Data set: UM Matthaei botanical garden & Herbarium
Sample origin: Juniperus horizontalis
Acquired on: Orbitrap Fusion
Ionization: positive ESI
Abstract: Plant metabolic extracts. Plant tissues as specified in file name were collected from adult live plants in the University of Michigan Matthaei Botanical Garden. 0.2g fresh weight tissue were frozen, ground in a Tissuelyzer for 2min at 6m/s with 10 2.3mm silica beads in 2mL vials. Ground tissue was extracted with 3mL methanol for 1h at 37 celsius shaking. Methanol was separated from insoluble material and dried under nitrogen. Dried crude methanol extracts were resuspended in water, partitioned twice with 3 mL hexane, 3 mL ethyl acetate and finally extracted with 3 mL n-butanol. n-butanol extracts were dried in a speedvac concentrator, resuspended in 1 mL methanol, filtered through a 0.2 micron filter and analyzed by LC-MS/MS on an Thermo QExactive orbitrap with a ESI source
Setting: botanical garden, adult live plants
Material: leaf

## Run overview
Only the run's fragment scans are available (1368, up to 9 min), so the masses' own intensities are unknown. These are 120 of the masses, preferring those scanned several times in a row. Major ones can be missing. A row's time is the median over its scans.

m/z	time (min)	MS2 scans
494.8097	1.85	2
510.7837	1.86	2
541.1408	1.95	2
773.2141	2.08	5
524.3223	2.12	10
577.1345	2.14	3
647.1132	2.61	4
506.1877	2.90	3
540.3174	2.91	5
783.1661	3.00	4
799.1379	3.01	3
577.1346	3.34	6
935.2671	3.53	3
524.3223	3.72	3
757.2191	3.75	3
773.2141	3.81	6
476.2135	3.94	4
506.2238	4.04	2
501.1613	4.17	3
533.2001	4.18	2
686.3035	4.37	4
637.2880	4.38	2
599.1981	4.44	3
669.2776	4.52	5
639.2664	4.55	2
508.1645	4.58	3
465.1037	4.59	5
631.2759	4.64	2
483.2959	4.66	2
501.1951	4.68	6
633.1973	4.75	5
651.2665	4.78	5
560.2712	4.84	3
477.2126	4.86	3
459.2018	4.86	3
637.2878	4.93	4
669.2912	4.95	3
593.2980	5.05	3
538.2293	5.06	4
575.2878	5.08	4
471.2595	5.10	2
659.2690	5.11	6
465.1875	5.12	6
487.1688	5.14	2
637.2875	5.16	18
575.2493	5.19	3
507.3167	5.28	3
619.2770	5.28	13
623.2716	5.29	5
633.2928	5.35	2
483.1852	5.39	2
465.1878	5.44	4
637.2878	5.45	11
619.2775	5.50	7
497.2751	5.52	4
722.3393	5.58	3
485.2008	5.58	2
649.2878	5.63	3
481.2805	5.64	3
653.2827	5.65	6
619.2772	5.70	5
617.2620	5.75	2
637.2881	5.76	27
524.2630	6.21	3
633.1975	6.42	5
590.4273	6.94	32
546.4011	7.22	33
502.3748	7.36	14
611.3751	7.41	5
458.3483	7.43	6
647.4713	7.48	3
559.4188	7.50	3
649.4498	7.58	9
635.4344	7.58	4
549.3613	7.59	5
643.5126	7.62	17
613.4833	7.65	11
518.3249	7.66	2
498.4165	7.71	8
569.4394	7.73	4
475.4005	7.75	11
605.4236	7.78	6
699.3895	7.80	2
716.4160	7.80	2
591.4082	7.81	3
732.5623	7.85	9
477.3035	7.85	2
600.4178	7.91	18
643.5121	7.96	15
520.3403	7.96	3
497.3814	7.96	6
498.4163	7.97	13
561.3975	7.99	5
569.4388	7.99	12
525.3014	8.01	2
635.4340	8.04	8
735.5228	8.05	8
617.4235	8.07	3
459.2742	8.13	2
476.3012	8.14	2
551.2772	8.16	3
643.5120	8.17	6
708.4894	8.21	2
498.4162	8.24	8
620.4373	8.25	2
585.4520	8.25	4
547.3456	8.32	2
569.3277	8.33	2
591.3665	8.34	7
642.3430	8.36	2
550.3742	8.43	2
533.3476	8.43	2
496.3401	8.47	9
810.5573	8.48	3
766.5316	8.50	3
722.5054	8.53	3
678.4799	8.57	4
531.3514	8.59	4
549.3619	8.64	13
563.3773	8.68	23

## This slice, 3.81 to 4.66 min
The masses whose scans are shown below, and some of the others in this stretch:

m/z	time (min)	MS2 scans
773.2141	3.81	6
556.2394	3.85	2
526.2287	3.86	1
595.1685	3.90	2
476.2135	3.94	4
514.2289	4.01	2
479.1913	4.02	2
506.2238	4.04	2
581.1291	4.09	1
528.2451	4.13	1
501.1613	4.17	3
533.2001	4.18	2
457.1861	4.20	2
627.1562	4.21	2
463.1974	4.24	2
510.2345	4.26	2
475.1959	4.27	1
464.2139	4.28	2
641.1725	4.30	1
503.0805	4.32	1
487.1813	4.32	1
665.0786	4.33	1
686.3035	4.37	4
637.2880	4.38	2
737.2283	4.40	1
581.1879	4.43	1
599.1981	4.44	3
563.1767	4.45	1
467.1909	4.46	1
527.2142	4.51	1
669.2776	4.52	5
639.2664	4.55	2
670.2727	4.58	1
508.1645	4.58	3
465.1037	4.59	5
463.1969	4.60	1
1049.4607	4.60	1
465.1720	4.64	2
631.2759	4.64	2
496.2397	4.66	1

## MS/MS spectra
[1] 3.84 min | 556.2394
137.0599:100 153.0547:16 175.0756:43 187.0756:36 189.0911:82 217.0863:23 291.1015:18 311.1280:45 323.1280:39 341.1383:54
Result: Level 2: C26H34O12 | [M+NH4]+ | COc1cc(C(O)C2COC(c3ccc(OC4OC(CO)C(O)C(O)C4O)c(OC)c3)C2CO)ccc1O Regioisomers cannot be ruled out by MS2. (Lignan glycosides).
Peak assignments: 137.0599: C8H9O2+; 153.0547: C8H9O3+; 175.0756: C11H11O2+; 187.0756: C12H11O2+; 189.0911: C12H13O2+; 217.0863: C13H13O3+; 291.1015: C19H15O3+

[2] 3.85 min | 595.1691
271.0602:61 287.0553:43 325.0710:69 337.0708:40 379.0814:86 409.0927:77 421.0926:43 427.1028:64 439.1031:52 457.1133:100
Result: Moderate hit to Vicenin 2, O=c1cc(-c2ccc(O)cc2)oc2c(C3OC(CO)C(O)C(O)C3O)c(O)c(C3OC(CO)C(O)C(O)C3O)c(O)c12; C27H30O15 as [M+H]+. The formula is firmer than the structure. Belongs to Flavonoids.
Peak assignments: 287.0553: C15H11O6+; 325.0710: C18H13O6+; 337.0708: C19H13O6+; 427.1028: C22H19O9+; 457.1133: C23H21O10+

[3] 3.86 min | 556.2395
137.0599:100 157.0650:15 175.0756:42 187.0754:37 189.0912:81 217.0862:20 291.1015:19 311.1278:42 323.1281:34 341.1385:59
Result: [M+NH4]+ of C26H34O12; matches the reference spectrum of COc1cc(C(O)C2COC(c3ccc(OC4OC(CO)C(O)C(O)C4O)c(OC)c3)C2CO)ccc1O. Regioisomers cannot be ruled out by MS2. Compound class: Lignans, neolignans and related compounds / Lignan glycosides.
Peak assignments: 137.0599: C8H9O2+; 157.0650: C11H9O+; 175.0756: C11H11O2+; 187.0754: C12H11O2+; 189.0912: C12H13O2+; 217.0862: C13H13O3+; 291.1015: C19H15O3+

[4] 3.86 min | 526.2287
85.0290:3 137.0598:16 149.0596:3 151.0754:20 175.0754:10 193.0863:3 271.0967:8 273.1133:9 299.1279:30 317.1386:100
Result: [M+NH4]+ of C25H32O11; a weak lead is 4,7'-Epoxy-3'-methoxy-4',5,9,9'-lignanetetrol 9'-glucoside, COc1cc(C2Oc3c(O)cc(CCCO)cc3C2COC2OC(CO)C(O)C(O)C2O)ccc1O or something close to it. Likely class: 2-arylbenzofuran flavonoids.
Chance of each structure for C25H32O11 [M+NH4]+: 4,7'-Epoxy-3'-methoxy-4',5,9,9'-lignanetetrol 9'-glucoside, COc1cc(C2Oc3c(O)cc(CCCO)cc3C2COC2OC(CO)C(O)C(O)C2O)ccc1O 28%; Massonianoside D, COc1cc(C2Oc3c(O)cc(CCCO)cc3C2CO)ccc1OC1OC(CO)C(O)C(O)C1O 4%; not listed 68%
Peak assignments: 137.0598: C8H9O2+; 151.0754: C9H11O2+; 175.0754: C11H11O2+; 271.0967: C16H15O4+; 273.1133: C16H17O4+; 299.1279: C18H19O4+; 317.1386: C18H21O5+

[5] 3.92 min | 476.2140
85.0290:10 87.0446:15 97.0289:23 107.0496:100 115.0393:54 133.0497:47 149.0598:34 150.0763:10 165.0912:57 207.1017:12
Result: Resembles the [M+NH4]+ spectrum of a known compound (CC(CCc1ccc(O)cc1)OC1OC(COC2OCC(O)(CO)C2O)C(O)C(O)C1O, m/z 478.2283); the precursor differs by -H2. Formula C21H30O11, [M+NH4]+. Treat the relationship as a lead only.
Peak assignments: 85.0290: C4H5O2+; 87.0446: C4H7O2+; 97.0289: C5H5O2+; 107.0496: C7H7O+; 115.0393: C5H7O3+; 133.0497: C5H9O4+; 149.0598: C9H9O2+; 150.0763: C5H12NO4+

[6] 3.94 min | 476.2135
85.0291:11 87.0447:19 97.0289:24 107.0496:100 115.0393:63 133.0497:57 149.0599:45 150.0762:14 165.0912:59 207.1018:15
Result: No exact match. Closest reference: a known compound, CC(CCc1ccc(O)cc1)OC1OC(COC2OCC(O)(CO)C2O)C(O)C(O)C1O ([M+NH4]+ 478.2283), shifted by -2.0157 (-H2). Ion C21H34NO11+, neutral C21H30O11. The scaffold is a hypothesis.
Peak assignments: 85.0291: C4H5O2+; 87.0447: C4H7O2+; 97.0289: C5H5O2+; 107.0496: C7H7O+; 115.0393: C5H7O3+; 133.0497: C5H9O4+; 149.0599: C9H9O2+; 150.0762: C5H12NO4+

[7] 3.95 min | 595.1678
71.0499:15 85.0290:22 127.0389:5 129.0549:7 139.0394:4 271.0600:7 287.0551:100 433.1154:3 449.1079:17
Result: The ion is C27H31O15+. Likely class: Flavonoids.
Peak assignments: 71.0499: C4H7O+; 85.0290: C4H5O2+; 127.0389: C6H7O3+; 129.0549: C6H9O3+; 271.0600: C15H11O5+; 287.0551: C15H11O6+; 449.1079: C21H21O11+

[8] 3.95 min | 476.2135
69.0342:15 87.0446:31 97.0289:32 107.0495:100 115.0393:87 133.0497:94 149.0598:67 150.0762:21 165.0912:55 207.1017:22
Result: The ion is C21H34NO11+. Likely class: Organooxygen compounds.
Peak assignments: 69.0342: C4H5O+; 87.0446: C4H7O2+; 97.0289: C5H5O2+; 107.0495: C7H7O+; 115.0393: C5H7O3+; 133.0497: C5H9O4+; 149.0598: C9H9O2+; 150.0762: C5H12NO4+; 165.0912: C10H13O2+; 207.1017: C12H15O3+

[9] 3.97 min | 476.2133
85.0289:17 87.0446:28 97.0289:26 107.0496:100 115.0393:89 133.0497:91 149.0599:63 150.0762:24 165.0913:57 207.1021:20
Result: The ion is C21H34NO11+. Likely class: Organooxygen compounds.
Peak assignments: 85.0289: C4H5O2+; 87.0446: C4H7O2+; 97.0289: C5H5O2+; 107.0496: C7H7O+; 115.0393: C5H7O3+; 133.0497: C5H9O4+; 149.0599: C9H9O2+; 150.0762: C5H12NO4+; 165.0913: C10H13O2+; 207.1021: C12H15O3+

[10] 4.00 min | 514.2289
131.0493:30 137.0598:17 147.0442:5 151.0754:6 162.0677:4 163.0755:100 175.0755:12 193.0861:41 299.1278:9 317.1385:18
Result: C24H36NO11+; most likely C24H32O11 as [M+NH4]+. No structure assigned. Likely class: Lignan glycosides.
Peak assignments: 131.0493: C9H7O+; 137.0598: C8H9O2+; 147.0442: C9H7O2+; 151.0754: C9H11O2+; 163.0755: C10H11O2+; 175.0755: C11H11O2+; 193.0861: C11H13O3+; 317.1385: C18H21O5+

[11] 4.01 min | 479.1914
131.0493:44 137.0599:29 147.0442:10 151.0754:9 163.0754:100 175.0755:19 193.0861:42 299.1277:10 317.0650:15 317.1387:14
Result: Elutes with scan 10, and together they fit one molecule, C24H32O11, as [M+NH4]+ there and [M+H-H2O]+ here. The ion is then C24H31O10+.
Peak assignments: 131.0493: C9H7O+; 137.0599: C8H9O2+; 147.0442: C9H7O2+; 151.0754: C9H11O2+; 163.0754: C10H11O2+; 175.0755: C11H11O2+; 193.0861: C11H13O3+; 299.1277: C18H19O4+; 317.0650: C16H13O7+; 317.1387: C18H21O5+

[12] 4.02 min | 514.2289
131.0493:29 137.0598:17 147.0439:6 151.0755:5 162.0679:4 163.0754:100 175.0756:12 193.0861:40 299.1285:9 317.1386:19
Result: C24H36NO11+; most likely C24H32O11 as [M+NH4]+. No structure assigned. Likely class: Lignan glycosides.
Peak assignments: 131.0493: C9H7O+; 137.0598: C8H9O2+; 147.0439: C9H7O2+; 151.0755: C9H11O2+; 163.0754: C10H11O2+; 175.0756: C11H11O2+; 193.0861: C11H13O3+; 317.1386: C18H21O5+

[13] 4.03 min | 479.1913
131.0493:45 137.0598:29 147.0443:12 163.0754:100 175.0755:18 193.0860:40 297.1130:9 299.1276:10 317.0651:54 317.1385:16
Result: Comes out with scan 10, and the two masses fit one molecule, C24H32O11, as [M+NH4]+ there and [M+H-H2O]+ here. That would make the ion C24H31O10+.
Peak assignments: 131.0493: C9H7O+; 137.0598: C8H9O2+; 147.0443: C9H7O2+; 163.0754: C10H11O2+; 175.0755: C11H11O2+; 193.0860: C11H13O3+; 297.1130: C18H17O4+; 299.1276: C18H19O4+; 317.0651: C16H13O7+; 317.1385: C18H21O5+

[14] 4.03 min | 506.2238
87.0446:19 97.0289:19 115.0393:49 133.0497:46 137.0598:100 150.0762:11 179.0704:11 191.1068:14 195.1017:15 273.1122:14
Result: C22H36NO12+; most likely C22H32O12 as [M+NH4]+. No structure assigned. Likely class: Organooxygen compounds.
Peak assignments: 87.0446: C4H7O2+; 97.0289: C5H5O2+; 115.0393: C5H7O3+; 133.0497: C5H9O4+; 137.0598: C8H9O2+; 150.0762: C5H12NO4+; 179.0704: C10H11O3+; 191.1068: C12H15O2+; 195.1017: C11H15O3+; 273.1122: C16H17O4+

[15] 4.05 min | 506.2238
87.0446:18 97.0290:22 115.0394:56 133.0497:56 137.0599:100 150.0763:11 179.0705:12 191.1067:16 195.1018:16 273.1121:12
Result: C22H36NO12+; most likely C22H32O12 as [M+NH4]+. No structure assigned. Likely class: Organooxygen compounds.
Peak assignments: 87.0446: C4H7O2+; 97.0290: C5H5O2+; 115.0394: C5H7O3+; 133.0497: C5H9O4+; 137.0599: C8H9O2+; 150.0763: C5H12NO4+; 179.0705: C10H11O3+; 191.1067: C12H15O2+; 195.1018: C11H15O3+; 273.1121: C16H17O4+

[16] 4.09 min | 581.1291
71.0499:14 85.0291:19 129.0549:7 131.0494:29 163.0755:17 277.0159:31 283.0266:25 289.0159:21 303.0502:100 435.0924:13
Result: Low-mass fragments fit 129.0549 C6H9O3+, 85.0291 C4H5O2+, 71.0499 C4H7O+. Formula candidates: C27H26NaO13+ 0.08.

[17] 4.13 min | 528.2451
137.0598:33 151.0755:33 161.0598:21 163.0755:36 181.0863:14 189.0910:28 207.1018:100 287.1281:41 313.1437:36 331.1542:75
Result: C25H38NO11+; most likely C25H34O11 as [M+NH4]+. No structure assigned.
Peak assignments: 137.0598: C8H9O2+; 151.0755: C9H11O2+; 161.0598: C10H9O2+; 163.0755: C10H11O2+; 181.0863: C10H13O3+; 189.0910: C12H13O2+; 207.1018: C12H15O3+; 287.1281: C17H19O4+; 331.1542: C19H23O5+

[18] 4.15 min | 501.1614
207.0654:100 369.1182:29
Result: The ion is C22H29O13+.
Peak assignments: 207.0654: C11H11O4+; 369.1182: C17H21O9+

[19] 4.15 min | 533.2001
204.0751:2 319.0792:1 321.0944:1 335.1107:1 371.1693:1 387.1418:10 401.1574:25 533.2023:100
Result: Comes out with scan 17, and the two masses fit one molecule, C25H34O11, as [M+NH4]+ there and [M+Na]+ here. [M+Na]+ of C25H34O11; a weak lead is COc1cc(CCCO)ccc1OC(CO)C(O)c1ccc(OC2OCC(O)C(O)C2O)c(OC)c1 or something close to it. Likely class: Lignan glycosides.
Chance of each structure for C25H34O11 [M+Na]+: COc1cc(CCCO)ccc1OC(CO)C(O)c1ccc(OC2OCC(O)C(O)C2O)c(OC)c1 37%; not listed 63%
Peak assignments: 387.1418: C19H24NaO7+; 401.1574: C20H26NaO7+; 533.2023: C25H34NaO11+ (precursor)

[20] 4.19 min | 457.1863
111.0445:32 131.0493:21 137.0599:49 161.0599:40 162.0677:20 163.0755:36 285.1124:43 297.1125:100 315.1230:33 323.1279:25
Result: The ion is C25H29O8+.
Peak assignments: 111.0445: C6H7O2+; 131.0493: C9H7O+; 137.0599: C8H9O2+; 161.0599: C10H9O2+; 162.0677: C10H10O2+•; 163.0755: C10H11O2+; 285.1124: C17H17O4+; 297.1125: C18H17O4+; 315.1230: C18H19O5+; 323.1279: C20H19O4+

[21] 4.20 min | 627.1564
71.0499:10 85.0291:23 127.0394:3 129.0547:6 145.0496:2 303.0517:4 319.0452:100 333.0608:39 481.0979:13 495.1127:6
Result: [M+H]+ of C27H30O17: myricetin-3-rutinoside, CC1OC(OCC2OC(Oc3c(-c4cc(O)c(O)c(O)c4)oc4cc(O)cc(O)c4c3=O)C(O)C(O)C2O)C(O)C(O)C1O, or an isomer much like it. Likely class: Flavonoids.
Peak assignments: 71.0499: C4H7O+; 85.0291: C4H5O2+; 129.0547: C6H9O3+; 319.0452: C15H11O8+; 333.0608: C16H13O8+; 481.0979: C21H21O13+; 495.1127: C22H23O13+

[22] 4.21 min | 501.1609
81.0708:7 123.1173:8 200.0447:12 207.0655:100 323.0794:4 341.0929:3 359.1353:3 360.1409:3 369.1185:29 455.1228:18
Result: Best ion formula, uncertain: C22H29O13+.
Peak assignments: 81.0708: C6H9+; 123.1173: C9H15+; 207.0655: C11H11O4+; 369.1185: C17H21O9+

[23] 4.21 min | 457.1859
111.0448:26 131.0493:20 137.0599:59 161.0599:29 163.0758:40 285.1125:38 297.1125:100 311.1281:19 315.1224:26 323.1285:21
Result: The ion is C25H29O8+.
Peak assignments: 111.0448: C6H7O2+; 131.0493: C9H7O+; 137.0599: C8H9O2+; 161.0599: C10H9O2+; 163.0758: C10H11O2+; 285.1125: C17H17O4+; 297.1125: C18H17O4+; 311.1281: C19H19O4+; 315.1224: C18H19O5+; 323.1285: C20H19O4+

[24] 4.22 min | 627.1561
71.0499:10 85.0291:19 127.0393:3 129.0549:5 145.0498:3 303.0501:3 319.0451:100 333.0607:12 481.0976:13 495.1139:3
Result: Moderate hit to myricetin-3-rutinoside, CC1OC(OCC2OC(Oc3c(-c4cc(O)c(O)c(O)c4)oc4cc(O)cc(O)c4c3=O)C(O)C(O)C2O)C(O)C(O)C1O; C27H30O17 as [M+H]+. The formula is firmer than the structure. Class: Phenylpropanoids and polyketides > Flavonoids.
Peak assignments: 71.0499: C4H7O+; 85.0291: C4H5O2+; 129.0549: C6H9O3+; 319.0451: C15H11O8+; 481.0976: C21H21O13+

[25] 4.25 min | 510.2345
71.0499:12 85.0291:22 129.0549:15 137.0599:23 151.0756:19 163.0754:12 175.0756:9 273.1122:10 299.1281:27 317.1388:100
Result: Level 3: C25H32O10 | [M+NH4]+ | Massonianoside B or isomer | C(CO)Cc1cc(O)c2c(c1)C(CO)C(c1ccc(OC3OC(C)C(O)C(O)C3O)c(OC)c1)O2. (2-arylbenzofuran flavonoids).
Peak assignments: 71.0499: C4H7O+; 85.0291: C4H5O2+; 129.0549: C6H9O3+; 137.0599: C8H9O2+; 151.0756: C9H11O2+; 163.0754: C10H11O2+; 175.0756: C11H11O2+; 273.1122: C16H17O4+; 299.1281: C18H19O4+; 317.1388: C18H21O5+

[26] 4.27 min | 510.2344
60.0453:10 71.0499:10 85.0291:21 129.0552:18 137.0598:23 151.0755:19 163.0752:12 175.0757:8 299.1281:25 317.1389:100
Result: The ion is C25H36NO10+.
Peak assignments: 71.0499: C4H7O+; 85.0291: C4H5O2+; 129.0552: C6H9O3+; 137.0598: C8H9O2+; 151.0755: C9H11O2+; 163.0752: C10H11O2+; 175.0757: C11H11O2+; 299.1281: C18H19O4+; 317.1389: C18H21O5+

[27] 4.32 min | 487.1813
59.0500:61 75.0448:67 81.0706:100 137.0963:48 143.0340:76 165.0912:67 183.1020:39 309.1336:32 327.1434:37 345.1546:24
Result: Best ion formula, uncertain: C22H31O12+.
Peak assignments: 59.0500: C3H7O+; 75.0448: C3H7O2+; 81.0706: C6H9+; 137.0963: C9H13O+; 143.0340: C6H7O4+; 165.0912: C10H13O2+; 183.1020: C10H15O3+; 309.1336: C16H21O6+; 327.1434: C16H23O7+; 345.1546: C16H25O8+

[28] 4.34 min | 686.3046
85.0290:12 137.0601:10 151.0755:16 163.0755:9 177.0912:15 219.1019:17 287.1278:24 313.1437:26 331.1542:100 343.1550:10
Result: C32H48NO15+; most likely C32H44O15 as [M+NH4]+. No structure assigned. Likely class: 2-arylbenzofuran flavonoids.
Chance of each structure for C32H44O15 [M+NH4]+: COc1cc(C2Oc3c(OC)cc(CCCO)cc3C2COC2OC(COC3OC(C)C(O)C(O)C3O)C(O)C(O)C2O)ccc1O 11%; COc1cc(C2Oc3c(OC)cc(CCCOC4OC(CO)C(O)C(O)C4O)cc3C2COC2OC(C)C(O)C(O)C2O)ccc1O 5%; COc1cc(C2Oc3c(OC)cc(CCCO)cc3C2COC2OC(CO)C(O)C(O)C2O)ccc1OC1OC(C)C(O)C(O)C1O (in silico) 5%; not listed 79%
Peak assignments: 85.0290: C4H5O2+; 137.0601: C8H9O2+; 151.0755: C9H11O2+; 163.0755: C10H11O2+; 177.0912: C11H13O2+; 219.1019: C13H15O3+; 287.1278: C17H19O4+; 313.1437: C19H21O4+; 331.1542: C19H23O5+; 343.1550: C20H23O5+

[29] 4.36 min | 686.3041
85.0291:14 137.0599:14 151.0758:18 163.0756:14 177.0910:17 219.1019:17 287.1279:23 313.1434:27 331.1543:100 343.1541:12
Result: C32H48NO15+; most likely C32H44O15 as [M+NH4]+. No structure assigned. Likely class: 2-arylbenzofuran flavonoids.
Chance of each structure for C32H44O15 [M+NH4]+: COc1cc(C2Oc3c(OC)cc(CCCO)cc3C2COC2OC(COC3OC(C)C(O)C(O)C3O)C(O)C(O)C2O)ccc1O 11%; COc1cc(C2Oc3c(OC)cc(CCCOC4OC(CO)C(O)C(O)C4O)cc3C2COC2OC(C)C(O)C(O)C2O)ccc1O 5%; COc1cc(C2Oc3c(OC)cc(CCCO)cc3C2COC2OC(CO)C(O)C(O)C2O)ccc1OC1OC(C)C(O)C(O)C1O (in silico) 5%; not listed 79%
Peak assignments: 85.0291: C4H5O2+; 137.0599: C8H9O2+; 151.0758: C9H11O2+; 163.0756: C10H11O2+; 177.0910: C11H13O2+; 219.1019: C13H15O3+; 287.1279: C17H19O4+; 313.1434: C19H21O4+; 331.1543: C19H23O5+; 343.1541: C20H23O5+

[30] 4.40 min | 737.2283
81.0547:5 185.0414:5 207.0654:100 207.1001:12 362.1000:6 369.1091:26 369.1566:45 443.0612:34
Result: Best ion formula, uncertain: C34H41O18+.
Peak assignments: 207.0654: C11H11O4+; 369.1566: C18H25O8+; 443.0612: C21H15O11+

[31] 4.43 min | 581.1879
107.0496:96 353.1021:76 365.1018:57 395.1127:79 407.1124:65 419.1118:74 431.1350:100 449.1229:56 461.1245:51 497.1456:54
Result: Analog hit: 1-[2,4,6-Trihydroxy-3,5-bis(beta-D-glucopyranosyl)phenyl]-3-phenyl-1-propanone | O=C(CCc1ccccc1)c1c(O)c(C2OC(CO)C(O)C(O)C2O)c(O)c(C2OC(CO)C(O)C(O)C2O)c1O | [M+H-H2O]+ | delta +15.9949 | +O. Ion formula C27H33O14+. Likely change: an extra oxygen (hydroxylated or oxidized form). The formula is firmer than the structure.
Peak assignments: 107.0496: C7H7O+; 353.1021: C20H17O6+; 419.1118: C24H19O7+; 431.1350: C22H23O9+; 449.1229: C25H21O8+; 497.1456: C26H25O10+

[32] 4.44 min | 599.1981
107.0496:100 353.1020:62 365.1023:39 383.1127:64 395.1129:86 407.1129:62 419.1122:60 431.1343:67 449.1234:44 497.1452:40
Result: [M+H]+ of C27H34O15, probably Phloretin + C-Hex, C-Hex, O=C(CCc1ccc(O)cc1)c1c(O)c(C2OC(CO)C(O)C(O)C2O)c(O)c(C2OC(CO)C(O)C(O)C2O)c1O. Likely class: Linear 1,3-diarylpropanoids.
Chance of each structure for C27H34O15 [M+H]+: Phloretin + C-Hex, C-Hex, O=C(CCc1ccc(O)cc1)c1c(O)c(C2OC(CO)C(O)C(O)C2O)c(O)c(C2OC(CO)C(O)C(O)C2O)c1O 75%; O=C(CCc1cc(C2OC(CO)C(O)C(O)C2O)c(O)c(C2OC(CO)C(O)C(O)C2O)c1)c1c(O)cc(O)cc1O 4%; not listed 21%
Peak assignments: 107.0496: C7H7O+ hydroxybenzyl; 419.1122: C24H19O7+; 431.1343: C22H23O9+; 449.1234: C25H21O8+; 497.1452: C26H25O10+

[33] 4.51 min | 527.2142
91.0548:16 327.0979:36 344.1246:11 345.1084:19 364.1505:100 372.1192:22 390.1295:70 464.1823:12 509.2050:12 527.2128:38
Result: C26H31N4O8+; most likely C26H30N4O8 as [M+H]+. No structure assigned.
Peak assignments: 91.0548: C7H7+; 327.0979: C17H15N2O5+; 344.1246: C17H18N3O5+; 345.1084: C17H17N2O6+; 364.1505: C17H22N3O6+; 372.1192: C18H18N3O6+; 390.1295: C18H20N3O7+; 464.1823: C25H26N3O6+ (CH5NO2 lost); 509.2050: C26H29N4O7+ (H2O lost); 527.2128: C26H31N4O8+ (precursor)

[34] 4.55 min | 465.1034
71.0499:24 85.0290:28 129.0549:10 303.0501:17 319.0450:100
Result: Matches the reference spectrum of Myricitrin. Formula C21H20O12, ion [M+H]+, structure CC1OC(Oc2c(-c3cc(O)c(O)c(O)c3)oc3cc(O)cc(O)c3c2=O)C(O)C(O)C1O. Stereochemistry is not determined. Belongs to Phenylpropanoids and polyketides / Flavonoids.
Peak assignments: 71.0499: C4H7O+; 85.0290: C4H5O2+; 129.0549: C6H9O3+; 303.0501: C15H11O7+; 319.0450: C15H11O8+

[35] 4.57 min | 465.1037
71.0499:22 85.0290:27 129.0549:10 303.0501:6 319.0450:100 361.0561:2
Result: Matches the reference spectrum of Myricitrin. Formula C21H20O12, ion [M+H]+, structure c12c(O)cc(O)cc1oc(-c1cc(O)c(O)c(O)c1)c(OC1OC(C)C(O)C(O)C1O)c2=O. Stereochemistry is not determined. Compound class: Phenylpropanoids and polyketides > Flavonoids.
Peak assignments: 71.0499: C4H7O+; 85.0290: C4H5O2+; 129.0549: C6H9O3+; 319.0450: C15H11O8+; 361.0561: C17H13O9+

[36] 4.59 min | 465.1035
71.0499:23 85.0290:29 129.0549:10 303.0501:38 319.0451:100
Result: [M+H]+ of Myricitrin (C21H20O12); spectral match. CC1OC(Oc2c(-c3cc(O)c(O)c(O)c3)oc3cc(O)cc(O)c3c2=O)C(O)C(O)C1O Stereochemistry is not determined. Compound class: Phenylpropanoids and polyketides > Flavonoids.
Peak assignments: 71.0499: C4H7O+; 85.0290: C4H5O2+; 129.0549: C6H9O3+; 303.0501: C15H11O7+; 319.0451: C15H11O8+

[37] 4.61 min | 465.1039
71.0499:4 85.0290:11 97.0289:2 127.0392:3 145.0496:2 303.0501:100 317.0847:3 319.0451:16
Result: Putatively Hyperoside (C21H20O12, [M+H]+): O=c1c(OC2OC(CO)C(O)C(O)C2O)c(-c2ccc(O)c(O)c2)oc2cc(O)cc(O)c12 The spectrum does not separate it from Isoquercitroside (O=c1c(OC2OC(C(O)CO)C(O)C2O)c(-c2ccc(O)c(O)c2)oc2cc(O)cc(O)c12). (Phenylpropanoids and polyketides / Flavonoids).
Peak assignments: 85.0290: C4H5O2+; 97.0289: C5H5O2+; 127.0392: C6H7O3+; 145.0496: C6H9O4+; 303.0501: C15H11O7+

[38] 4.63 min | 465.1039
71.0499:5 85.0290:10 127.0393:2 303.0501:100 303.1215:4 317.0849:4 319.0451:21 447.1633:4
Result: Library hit: Hyperoside; C21H20O12; [M+H]+; OC1C(Oc2c(-c3ccc(O)c(O)c3)oc3cc(O)cc(O)c3c2=O)OC(CO)C(O)C1O. The spectrum does not separate it from Isoquercitroside (O=c1c(OC2OC(C(O)CO)C(O)C2O)c(-c2ccc(O)c(O)c2)oc2cc(O)cc(O)c12). (Flavonoids).
Peak assignments: 85.0290: C4H5O2+; 127.0393: C6H7O3+; 303.0501: C15H11O7+

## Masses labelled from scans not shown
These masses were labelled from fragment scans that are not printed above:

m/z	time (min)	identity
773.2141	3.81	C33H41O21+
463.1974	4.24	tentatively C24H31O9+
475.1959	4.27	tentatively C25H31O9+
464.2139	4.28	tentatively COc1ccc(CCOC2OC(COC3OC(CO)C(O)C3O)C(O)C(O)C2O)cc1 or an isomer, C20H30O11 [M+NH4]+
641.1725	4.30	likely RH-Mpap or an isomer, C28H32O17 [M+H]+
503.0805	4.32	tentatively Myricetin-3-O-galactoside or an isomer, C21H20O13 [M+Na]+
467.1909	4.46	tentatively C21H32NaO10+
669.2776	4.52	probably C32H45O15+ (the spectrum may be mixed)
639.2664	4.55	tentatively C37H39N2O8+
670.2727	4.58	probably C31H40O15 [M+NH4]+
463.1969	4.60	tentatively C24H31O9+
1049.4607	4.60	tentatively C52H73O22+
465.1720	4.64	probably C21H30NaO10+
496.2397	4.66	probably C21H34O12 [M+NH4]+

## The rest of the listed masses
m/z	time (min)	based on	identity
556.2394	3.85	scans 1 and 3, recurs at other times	putatively COc1cc(C(O)C2COC(c3ccc(OC4OC(CO)C(O)C(O)C4O)c(OC)c3)C2CO)ccc1O or an isomer, C26H34O12 [M+NH4]+ (perhaps background, or a peak's tail)
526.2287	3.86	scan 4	tentatively 4,7'-Epoxy-3'-methoxy-4',5,9,9'-lignanetetrol 9'-glucoside or an isomer, C25H32O11 [M+NH4]+
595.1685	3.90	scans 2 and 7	tentatively Vicenin 2 or an isomer, C27H30O15 [M+H]+
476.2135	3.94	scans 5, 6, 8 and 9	probably C21H30O11 [M+NH4]+
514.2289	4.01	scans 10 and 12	probably C24H32O11 [M+NH4]+
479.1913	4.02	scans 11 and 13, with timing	probably [M+H-H2O]+ of the molecule that gives 514.2289 (C24H32O11)
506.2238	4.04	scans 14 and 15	probably C22H32O12 [M+NH4]+
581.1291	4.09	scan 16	unknown
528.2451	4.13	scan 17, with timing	probably [M+NH4]+ of the molecule that gives 533.2001 (C25H34O11)
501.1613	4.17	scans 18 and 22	C22H29O13+
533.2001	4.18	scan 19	tentatively COc1cc(CCCO)ccc1OC(CO)C(O)c1ccc(OC2OCC(O)C(O)C2O)c(OC)c1 or an isomer, C25H34O11 [M+Na]+
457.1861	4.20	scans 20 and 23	C25H29O8+
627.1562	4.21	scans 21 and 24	myricetin-3-rutinoside or an isomer, C27H30O17 [M+H]+
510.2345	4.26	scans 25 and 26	tentatively Massonianoside B or an isomer, C25H32O10 [M+NH4]+
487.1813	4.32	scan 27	tentatively C22H31O12+
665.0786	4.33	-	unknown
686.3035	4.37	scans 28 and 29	probably C32H44O15 [M+NH4]+
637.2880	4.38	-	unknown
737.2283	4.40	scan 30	tentatively C34H41O18+
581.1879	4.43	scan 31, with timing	probably [M+H-H2O]+ of the molecule that gives 599.1981 (likely Phloretin + C-Hex, C-Hex)
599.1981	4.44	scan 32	likely Phloretin + C-Hex, C-Hex, C27H34O15 [M+H]+
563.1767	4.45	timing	probably [M+H-2H2O]+ of the molecule that gives 599.1981 (likely Phloretin + C-Hex, C-Hex)
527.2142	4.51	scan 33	probably C26H30N4O8 [M+H]+
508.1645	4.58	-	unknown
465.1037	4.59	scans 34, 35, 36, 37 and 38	putatively Myricitrin or an isomer, C21H20O12 [M+H]+
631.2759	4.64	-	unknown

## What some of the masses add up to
- At 4.01 min, 2 masses probably come from one molecule, C24H32O11: 514.2289 [M+NH4]+ and 479.1913 [M+H-H2O]+.
- At 4.18 min, 2 masses probably come from one molecule, tentatively COc1cc(CCCO)ccc1OC(CO)C(O)c1ccc(OC2OCC(O)C(O)C2O)c(OC)c1 or an isomer (C25H34O11): 533.2001 [M+Na]+ and 528.2451 [M+NH4]+.
- At 4.44 min, 3 masses probably come from one molecule, likely Phloretin + C-Hex, C-Hex (C27H34O15): 599.1981 [M+H]+, 581.1879 [M+H-H2O]+ and 563.1767 [M+H-2H2O]+.